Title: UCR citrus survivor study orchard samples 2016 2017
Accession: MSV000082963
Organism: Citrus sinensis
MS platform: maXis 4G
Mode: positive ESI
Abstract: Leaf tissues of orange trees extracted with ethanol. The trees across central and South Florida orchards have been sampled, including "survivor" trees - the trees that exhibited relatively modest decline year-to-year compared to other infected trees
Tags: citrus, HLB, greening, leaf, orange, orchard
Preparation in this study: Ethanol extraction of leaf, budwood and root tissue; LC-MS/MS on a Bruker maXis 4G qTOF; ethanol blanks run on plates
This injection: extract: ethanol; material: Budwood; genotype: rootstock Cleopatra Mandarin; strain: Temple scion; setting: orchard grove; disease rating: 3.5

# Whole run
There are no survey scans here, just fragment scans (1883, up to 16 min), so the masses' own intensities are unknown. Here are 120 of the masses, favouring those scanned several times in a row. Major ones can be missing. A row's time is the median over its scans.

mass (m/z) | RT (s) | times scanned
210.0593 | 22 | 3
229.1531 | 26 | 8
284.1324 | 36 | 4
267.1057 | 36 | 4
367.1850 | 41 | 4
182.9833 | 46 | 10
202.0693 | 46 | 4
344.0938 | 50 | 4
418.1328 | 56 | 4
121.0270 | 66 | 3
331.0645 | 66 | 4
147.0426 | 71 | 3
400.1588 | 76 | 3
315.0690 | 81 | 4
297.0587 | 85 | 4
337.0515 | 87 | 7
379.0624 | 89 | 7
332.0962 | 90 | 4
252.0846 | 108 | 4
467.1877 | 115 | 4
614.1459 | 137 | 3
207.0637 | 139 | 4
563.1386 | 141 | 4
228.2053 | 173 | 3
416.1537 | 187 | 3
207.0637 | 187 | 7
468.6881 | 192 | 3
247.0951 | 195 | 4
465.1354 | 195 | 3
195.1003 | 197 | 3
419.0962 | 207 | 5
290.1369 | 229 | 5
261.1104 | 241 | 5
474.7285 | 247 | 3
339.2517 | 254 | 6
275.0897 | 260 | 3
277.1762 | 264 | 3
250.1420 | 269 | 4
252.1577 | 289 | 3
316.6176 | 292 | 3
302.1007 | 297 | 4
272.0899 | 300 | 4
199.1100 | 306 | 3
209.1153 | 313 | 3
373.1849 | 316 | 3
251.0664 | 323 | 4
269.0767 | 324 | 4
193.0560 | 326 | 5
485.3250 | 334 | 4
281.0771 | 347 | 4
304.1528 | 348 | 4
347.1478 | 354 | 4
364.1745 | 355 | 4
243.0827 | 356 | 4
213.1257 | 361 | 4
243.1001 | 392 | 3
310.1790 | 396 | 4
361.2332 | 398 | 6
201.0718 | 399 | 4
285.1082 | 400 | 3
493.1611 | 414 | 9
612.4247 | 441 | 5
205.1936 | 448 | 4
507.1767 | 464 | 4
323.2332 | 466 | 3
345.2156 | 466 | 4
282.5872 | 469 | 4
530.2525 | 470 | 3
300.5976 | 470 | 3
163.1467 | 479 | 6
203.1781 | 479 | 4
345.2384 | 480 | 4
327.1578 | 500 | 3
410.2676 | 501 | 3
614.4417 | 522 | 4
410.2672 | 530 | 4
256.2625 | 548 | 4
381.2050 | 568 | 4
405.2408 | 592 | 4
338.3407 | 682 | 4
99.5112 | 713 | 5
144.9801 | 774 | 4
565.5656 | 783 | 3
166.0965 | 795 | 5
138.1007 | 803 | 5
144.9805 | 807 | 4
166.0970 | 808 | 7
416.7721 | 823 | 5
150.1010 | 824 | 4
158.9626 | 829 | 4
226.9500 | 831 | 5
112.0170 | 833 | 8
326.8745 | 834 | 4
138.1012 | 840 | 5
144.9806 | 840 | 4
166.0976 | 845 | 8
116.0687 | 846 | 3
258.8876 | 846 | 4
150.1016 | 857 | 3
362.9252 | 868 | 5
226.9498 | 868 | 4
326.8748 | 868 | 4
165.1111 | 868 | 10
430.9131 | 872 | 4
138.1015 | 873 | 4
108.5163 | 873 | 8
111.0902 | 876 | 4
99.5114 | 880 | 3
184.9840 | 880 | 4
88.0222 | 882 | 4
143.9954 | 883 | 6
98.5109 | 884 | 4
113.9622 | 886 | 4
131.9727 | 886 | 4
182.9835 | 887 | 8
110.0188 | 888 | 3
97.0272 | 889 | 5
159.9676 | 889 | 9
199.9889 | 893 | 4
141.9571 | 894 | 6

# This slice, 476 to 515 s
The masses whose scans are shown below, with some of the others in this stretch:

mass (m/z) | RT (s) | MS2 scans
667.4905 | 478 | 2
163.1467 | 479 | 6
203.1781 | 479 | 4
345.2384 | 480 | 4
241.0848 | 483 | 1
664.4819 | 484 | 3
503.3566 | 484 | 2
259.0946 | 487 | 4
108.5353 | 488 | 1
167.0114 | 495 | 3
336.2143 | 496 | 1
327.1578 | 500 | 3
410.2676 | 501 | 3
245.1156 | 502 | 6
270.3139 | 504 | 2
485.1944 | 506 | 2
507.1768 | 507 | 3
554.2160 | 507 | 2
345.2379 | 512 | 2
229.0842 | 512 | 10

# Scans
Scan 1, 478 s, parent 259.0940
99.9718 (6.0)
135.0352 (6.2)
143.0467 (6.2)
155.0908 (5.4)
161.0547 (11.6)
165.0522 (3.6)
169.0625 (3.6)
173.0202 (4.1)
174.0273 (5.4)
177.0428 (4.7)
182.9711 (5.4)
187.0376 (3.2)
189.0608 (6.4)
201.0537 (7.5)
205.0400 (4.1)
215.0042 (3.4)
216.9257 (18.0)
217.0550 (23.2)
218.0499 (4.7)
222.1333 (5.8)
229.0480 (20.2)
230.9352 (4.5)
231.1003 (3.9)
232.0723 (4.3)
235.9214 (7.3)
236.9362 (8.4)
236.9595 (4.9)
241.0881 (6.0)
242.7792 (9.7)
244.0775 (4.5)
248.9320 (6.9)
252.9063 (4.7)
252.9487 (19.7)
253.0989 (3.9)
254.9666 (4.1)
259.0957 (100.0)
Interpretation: Ion formula C15H15O4+; adduct and structure open. This scan alone may not settle the call.

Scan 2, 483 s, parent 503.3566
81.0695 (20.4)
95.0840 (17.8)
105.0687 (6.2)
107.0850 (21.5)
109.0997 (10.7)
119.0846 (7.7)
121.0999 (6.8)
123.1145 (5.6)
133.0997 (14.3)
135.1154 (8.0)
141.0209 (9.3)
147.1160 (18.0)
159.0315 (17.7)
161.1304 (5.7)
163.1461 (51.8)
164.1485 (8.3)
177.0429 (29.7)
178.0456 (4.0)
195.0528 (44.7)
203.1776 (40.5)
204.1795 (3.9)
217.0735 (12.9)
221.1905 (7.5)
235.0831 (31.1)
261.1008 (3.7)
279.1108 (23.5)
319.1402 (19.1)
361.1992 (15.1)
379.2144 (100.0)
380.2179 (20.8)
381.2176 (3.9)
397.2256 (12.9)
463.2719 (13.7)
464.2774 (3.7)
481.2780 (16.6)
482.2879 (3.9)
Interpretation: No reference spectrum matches. No confident formula. By mass alone: 147.1160 C11H15+, 135.1154 C10H15+, 121.0999 C9H13+, 119.0846 C9H11+, 107.0850 C8H11+, 81.0695 C6H9+.

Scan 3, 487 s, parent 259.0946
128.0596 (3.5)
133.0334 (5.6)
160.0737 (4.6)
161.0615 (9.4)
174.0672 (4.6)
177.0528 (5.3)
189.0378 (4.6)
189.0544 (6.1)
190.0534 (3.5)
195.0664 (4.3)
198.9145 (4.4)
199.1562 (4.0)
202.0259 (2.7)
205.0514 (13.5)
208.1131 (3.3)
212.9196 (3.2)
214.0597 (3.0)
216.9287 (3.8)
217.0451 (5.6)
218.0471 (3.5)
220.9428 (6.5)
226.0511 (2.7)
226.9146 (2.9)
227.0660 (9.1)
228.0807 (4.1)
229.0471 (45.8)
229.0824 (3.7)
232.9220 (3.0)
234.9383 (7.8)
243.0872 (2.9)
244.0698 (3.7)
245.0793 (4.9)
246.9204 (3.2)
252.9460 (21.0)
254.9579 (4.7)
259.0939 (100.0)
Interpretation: Ion formula C15H15O4+; adduct and structure open. This scan alone may not settle the call.

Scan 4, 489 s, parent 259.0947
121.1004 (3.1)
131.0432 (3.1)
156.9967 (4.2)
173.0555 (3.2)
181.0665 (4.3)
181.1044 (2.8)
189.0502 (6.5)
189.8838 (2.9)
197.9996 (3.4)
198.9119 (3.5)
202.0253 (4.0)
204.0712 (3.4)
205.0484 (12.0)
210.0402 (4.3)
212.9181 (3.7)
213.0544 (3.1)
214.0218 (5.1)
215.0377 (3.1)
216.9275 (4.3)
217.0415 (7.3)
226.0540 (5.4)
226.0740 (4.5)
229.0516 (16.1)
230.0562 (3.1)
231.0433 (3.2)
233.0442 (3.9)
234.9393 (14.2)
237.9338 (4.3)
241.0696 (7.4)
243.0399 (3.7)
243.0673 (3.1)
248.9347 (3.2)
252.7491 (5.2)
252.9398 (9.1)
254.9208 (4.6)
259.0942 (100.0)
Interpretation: Ion formula C15H15O4+; adduct and structure open. This scan alone may not settle the call.

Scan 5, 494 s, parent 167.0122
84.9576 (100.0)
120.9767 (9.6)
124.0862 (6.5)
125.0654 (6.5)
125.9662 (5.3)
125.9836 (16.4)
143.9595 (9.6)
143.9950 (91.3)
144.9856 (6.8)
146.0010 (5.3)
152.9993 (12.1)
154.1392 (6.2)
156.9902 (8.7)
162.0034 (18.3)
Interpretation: Probably not a sample metabolite as such: calcium adduct ion, CaC5H7N2O2+. Estimated probability 0.86.

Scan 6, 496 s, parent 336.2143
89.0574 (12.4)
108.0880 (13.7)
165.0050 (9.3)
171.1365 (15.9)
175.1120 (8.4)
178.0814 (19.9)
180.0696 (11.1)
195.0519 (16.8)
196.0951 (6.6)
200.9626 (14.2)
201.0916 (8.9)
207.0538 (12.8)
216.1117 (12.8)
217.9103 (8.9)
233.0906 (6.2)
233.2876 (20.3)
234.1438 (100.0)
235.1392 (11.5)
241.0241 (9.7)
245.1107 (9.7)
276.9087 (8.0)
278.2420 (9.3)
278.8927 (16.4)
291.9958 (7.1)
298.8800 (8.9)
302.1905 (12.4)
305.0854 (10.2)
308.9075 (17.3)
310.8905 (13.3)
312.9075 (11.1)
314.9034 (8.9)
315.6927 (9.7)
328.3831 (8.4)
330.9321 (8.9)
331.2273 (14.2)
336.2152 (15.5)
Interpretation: Ion formula C19H30NO4+; adduct and structure open. This scan alone may not settle the call. Some main peaks are unassigned, so the spectrum may be mixed.

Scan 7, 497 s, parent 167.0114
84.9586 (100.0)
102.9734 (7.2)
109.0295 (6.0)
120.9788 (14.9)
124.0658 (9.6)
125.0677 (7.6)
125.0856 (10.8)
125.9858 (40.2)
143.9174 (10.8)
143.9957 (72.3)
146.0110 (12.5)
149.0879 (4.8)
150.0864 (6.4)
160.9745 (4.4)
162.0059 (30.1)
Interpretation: Likely inorganic or metal-containing ion. Estimated probability 0.80.

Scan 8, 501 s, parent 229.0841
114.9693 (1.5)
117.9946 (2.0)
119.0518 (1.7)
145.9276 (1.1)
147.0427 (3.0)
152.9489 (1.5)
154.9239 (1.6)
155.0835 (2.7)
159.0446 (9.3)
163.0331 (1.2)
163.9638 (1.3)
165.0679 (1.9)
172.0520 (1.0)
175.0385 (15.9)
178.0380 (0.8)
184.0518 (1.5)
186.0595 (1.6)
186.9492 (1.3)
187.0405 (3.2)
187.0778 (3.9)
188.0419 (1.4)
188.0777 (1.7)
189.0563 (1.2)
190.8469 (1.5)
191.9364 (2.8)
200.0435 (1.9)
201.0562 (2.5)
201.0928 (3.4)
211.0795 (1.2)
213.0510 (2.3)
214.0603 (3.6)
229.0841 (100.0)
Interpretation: C14H13O3+; most likely C14H12O3 as [M+H]+. No structure assigned. This scan alone may not settle the call. Estimated probability 0.89.
Annotated peaks: m/z 229.0841 precursor; m/z 213.0510 C13H9O3+ (loss of CH4); m/z 175.0385 C10H7O3+ (loss of C4H6); m/z 165.0679 C13H9+ (loss of CH2O2 + H2O); m/z 155.0835 C12H11+ (loss of C2H2O3); m/z 147.0427 C9H7O2+ (loss of C5H6O)
Possible structures for C14H12O3 [M+H]+ (probability): Seselin, CC1(C)C=Cc2c(ccc3ccc(=O)oc23)O1 17%; Xanthyletin, CC1(C)C=Cc2cc3ccc(=O)oc3cc2O1 10%; something else 73%

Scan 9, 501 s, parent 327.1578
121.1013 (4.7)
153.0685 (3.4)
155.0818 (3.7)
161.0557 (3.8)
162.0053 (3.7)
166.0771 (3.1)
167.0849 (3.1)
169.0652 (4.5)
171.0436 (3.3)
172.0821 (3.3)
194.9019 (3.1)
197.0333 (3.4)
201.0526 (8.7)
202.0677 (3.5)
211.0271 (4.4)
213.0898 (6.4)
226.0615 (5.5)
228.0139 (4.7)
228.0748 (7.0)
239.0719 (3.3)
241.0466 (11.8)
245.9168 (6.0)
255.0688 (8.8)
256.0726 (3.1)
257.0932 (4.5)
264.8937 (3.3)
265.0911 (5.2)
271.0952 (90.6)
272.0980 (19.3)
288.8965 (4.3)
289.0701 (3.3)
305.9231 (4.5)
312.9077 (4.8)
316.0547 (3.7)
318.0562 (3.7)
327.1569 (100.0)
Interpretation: C20H23O4+; most likely C20H22O4 as [M+H]+. No structure assigned. Estimated probability 0.81.
Annotated peaks: m/z 327.1569 precursor; m/z 271.0952 C16H15O4+ (loss of C4H8); m/z 257.0932 C19H13O+; m/z 241.0466 C14H9O4+ (loss of C6H14); m/z 213.0898 C14H13O2+; m/z 201.0526 C12H9O3+; m/z 121.1013 C9H13+

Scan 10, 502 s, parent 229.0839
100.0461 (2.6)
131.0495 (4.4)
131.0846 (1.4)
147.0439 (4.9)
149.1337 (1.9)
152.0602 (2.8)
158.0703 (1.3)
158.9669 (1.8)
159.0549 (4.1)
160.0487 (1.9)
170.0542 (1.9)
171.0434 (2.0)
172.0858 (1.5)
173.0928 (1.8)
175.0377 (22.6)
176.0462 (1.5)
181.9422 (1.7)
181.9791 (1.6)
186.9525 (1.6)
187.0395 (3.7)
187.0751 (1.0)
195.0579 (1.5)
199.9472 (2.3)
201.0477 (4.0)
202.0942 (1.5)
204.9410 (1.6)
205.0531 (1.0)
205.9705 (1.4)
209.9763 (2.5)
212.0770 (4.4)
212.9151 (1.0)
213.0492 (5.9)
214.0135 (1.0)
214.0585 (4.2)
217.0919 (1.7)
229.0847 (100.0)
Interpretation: Ion formula C14H13O3+; adduct and structure open. This scan alone may not settle the call.

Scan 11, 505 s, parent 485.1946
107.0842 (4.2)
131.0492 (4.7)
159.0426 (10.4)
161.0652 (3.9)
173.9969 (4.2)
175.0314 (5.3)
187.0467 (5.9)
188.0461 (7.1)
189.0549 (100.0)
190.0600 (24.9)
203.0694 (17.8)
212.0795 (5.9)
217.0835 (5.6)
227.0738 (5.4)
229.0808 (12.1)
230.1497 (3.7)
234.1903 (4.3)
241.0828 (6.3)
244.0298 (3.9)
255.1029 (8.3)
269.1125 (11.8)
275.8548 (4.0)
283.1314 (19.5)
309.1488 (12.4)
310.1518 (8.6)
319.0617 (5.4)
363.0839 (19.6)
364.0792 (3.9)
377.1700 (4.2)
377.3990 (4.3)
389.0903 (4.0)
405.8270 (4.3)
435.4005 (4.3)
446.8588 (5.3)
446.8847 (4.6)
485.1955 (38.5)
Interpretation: C30H29O6+; most likely C30H28O6 as [M+H]+. No structure assigned.

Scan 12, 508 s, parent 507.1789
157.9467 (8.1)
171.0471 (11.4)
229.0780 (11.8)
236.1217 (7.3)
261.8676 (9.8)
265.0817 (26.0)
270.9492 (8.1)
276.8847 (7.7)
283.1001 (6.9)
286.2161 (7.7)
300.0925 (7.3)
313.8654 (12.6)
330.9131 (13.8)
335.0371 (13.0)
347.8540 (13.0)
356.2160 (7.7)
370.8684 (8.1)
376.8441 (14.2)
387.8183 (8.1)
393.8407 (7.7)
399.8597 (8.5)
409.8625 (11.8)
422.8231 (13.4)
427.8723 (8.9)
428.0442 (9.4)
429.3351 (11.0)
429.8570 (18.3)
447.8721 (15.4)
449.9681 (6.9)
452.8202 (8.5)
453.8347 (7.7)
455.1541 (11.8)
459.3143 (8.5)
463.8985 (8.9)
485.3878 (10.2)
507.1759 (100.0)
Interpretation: Appears at about the same time as scan 11, and together they fit one molecule, C30H28O6, as [M+H]+ there and [M+Na]+ here. The ion is then C30H28NaO6+.

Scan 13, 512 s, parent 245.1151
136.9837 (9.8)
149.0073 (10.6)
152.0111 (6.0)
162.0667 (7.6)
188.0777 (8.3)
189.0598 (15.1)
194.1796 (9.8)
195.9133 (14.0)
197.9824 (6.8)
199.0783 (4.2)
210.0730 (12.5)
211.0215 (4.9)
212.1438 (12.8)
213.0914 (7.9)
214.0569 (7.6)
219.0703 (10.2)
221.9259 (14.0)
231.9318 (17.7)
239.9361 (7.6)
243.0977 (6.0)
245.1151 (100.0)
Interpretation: Ion formula C15H17O3+; adduct and structure open. This scan alone may not settle the call.

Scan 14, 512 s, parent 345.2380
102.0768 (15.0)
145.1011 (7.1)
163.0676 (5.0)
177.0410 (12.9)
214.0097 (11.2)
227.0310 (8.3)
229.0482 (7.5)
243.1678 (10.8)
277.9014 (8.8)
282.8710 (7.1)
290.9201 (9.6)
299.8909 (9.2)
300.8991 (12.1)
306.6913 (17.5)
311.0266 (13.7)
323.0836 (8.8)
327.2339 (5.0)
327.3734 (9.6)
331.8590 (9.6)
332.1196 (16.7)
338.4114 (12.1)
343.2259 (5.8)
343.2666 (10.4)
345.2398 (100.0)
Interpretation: Ion formula probably C20H34NaO3+. This scan alone may not settle the call.

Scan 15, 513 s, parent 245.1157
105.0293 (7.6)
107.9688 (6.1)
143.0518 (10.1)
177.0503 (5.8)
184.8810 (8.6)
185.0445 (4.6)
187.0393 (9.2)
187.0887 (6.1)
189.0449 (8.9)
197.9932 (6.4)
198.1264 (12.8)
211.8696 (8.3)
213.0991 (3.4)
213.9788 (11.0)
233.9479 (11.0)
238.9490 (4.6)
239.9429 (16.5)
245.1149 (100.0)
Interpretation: Ion formula probably C15H17O3+. This scan alone may not settle the call.

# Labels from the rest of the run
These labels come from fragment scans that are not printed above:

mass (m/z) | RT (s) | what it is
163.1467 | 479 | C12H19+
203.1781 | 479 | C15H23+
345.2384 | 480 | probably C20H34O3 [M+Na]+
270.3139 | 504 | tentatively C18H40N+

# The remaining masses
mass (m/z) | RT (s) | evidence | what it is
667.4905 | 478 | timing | probably [2M+Na]+ of the molecule that gives 345.2384 (C20H34O3)
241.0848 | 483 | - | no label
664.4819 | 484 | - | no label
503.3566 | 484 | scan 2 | no label
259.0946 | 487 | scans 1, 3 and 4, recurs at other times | probably C15H15O4+ (perhaps background, or a peak's tail)
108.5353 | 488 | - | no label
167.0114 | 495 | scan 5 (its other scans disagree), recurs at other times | probably a calcium adduct ion (perhaps background, or a peak's tail)
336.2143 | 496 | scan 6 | probably C19H30NO4+ (the spectrum may be mixed)
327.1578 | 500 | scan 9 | probably C20H22O4 [M+H]+
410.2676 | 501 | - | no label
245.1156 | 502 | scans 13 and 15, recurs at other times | probably C15H17O3+ (perhaps background, or a peak's tail)
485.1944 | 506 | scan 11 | probably C30H28O6 [M+H]+
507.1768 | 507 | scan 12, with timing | probably [M+Na]+ of the molecule that gives 485.1944 (C30H28O6)
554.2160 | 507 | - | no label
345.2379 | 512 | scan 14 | tentatively C20H34NaO3+
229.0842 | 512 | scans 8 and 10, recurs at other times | probably C14H12O3 [M+H]+ (perhaps background, or a peak's tail)

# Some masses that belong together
- At 480 s, 2 masses probably come from one molecule, C20H34O3: 345.2384 [M+Na]+ and 667.4905 [2M+Na]+.
- At 506 s, 2 masses probably come from one molecule, C30H28O6: 485.1944 [M+H]+ and 507.1768 [M+Na]+.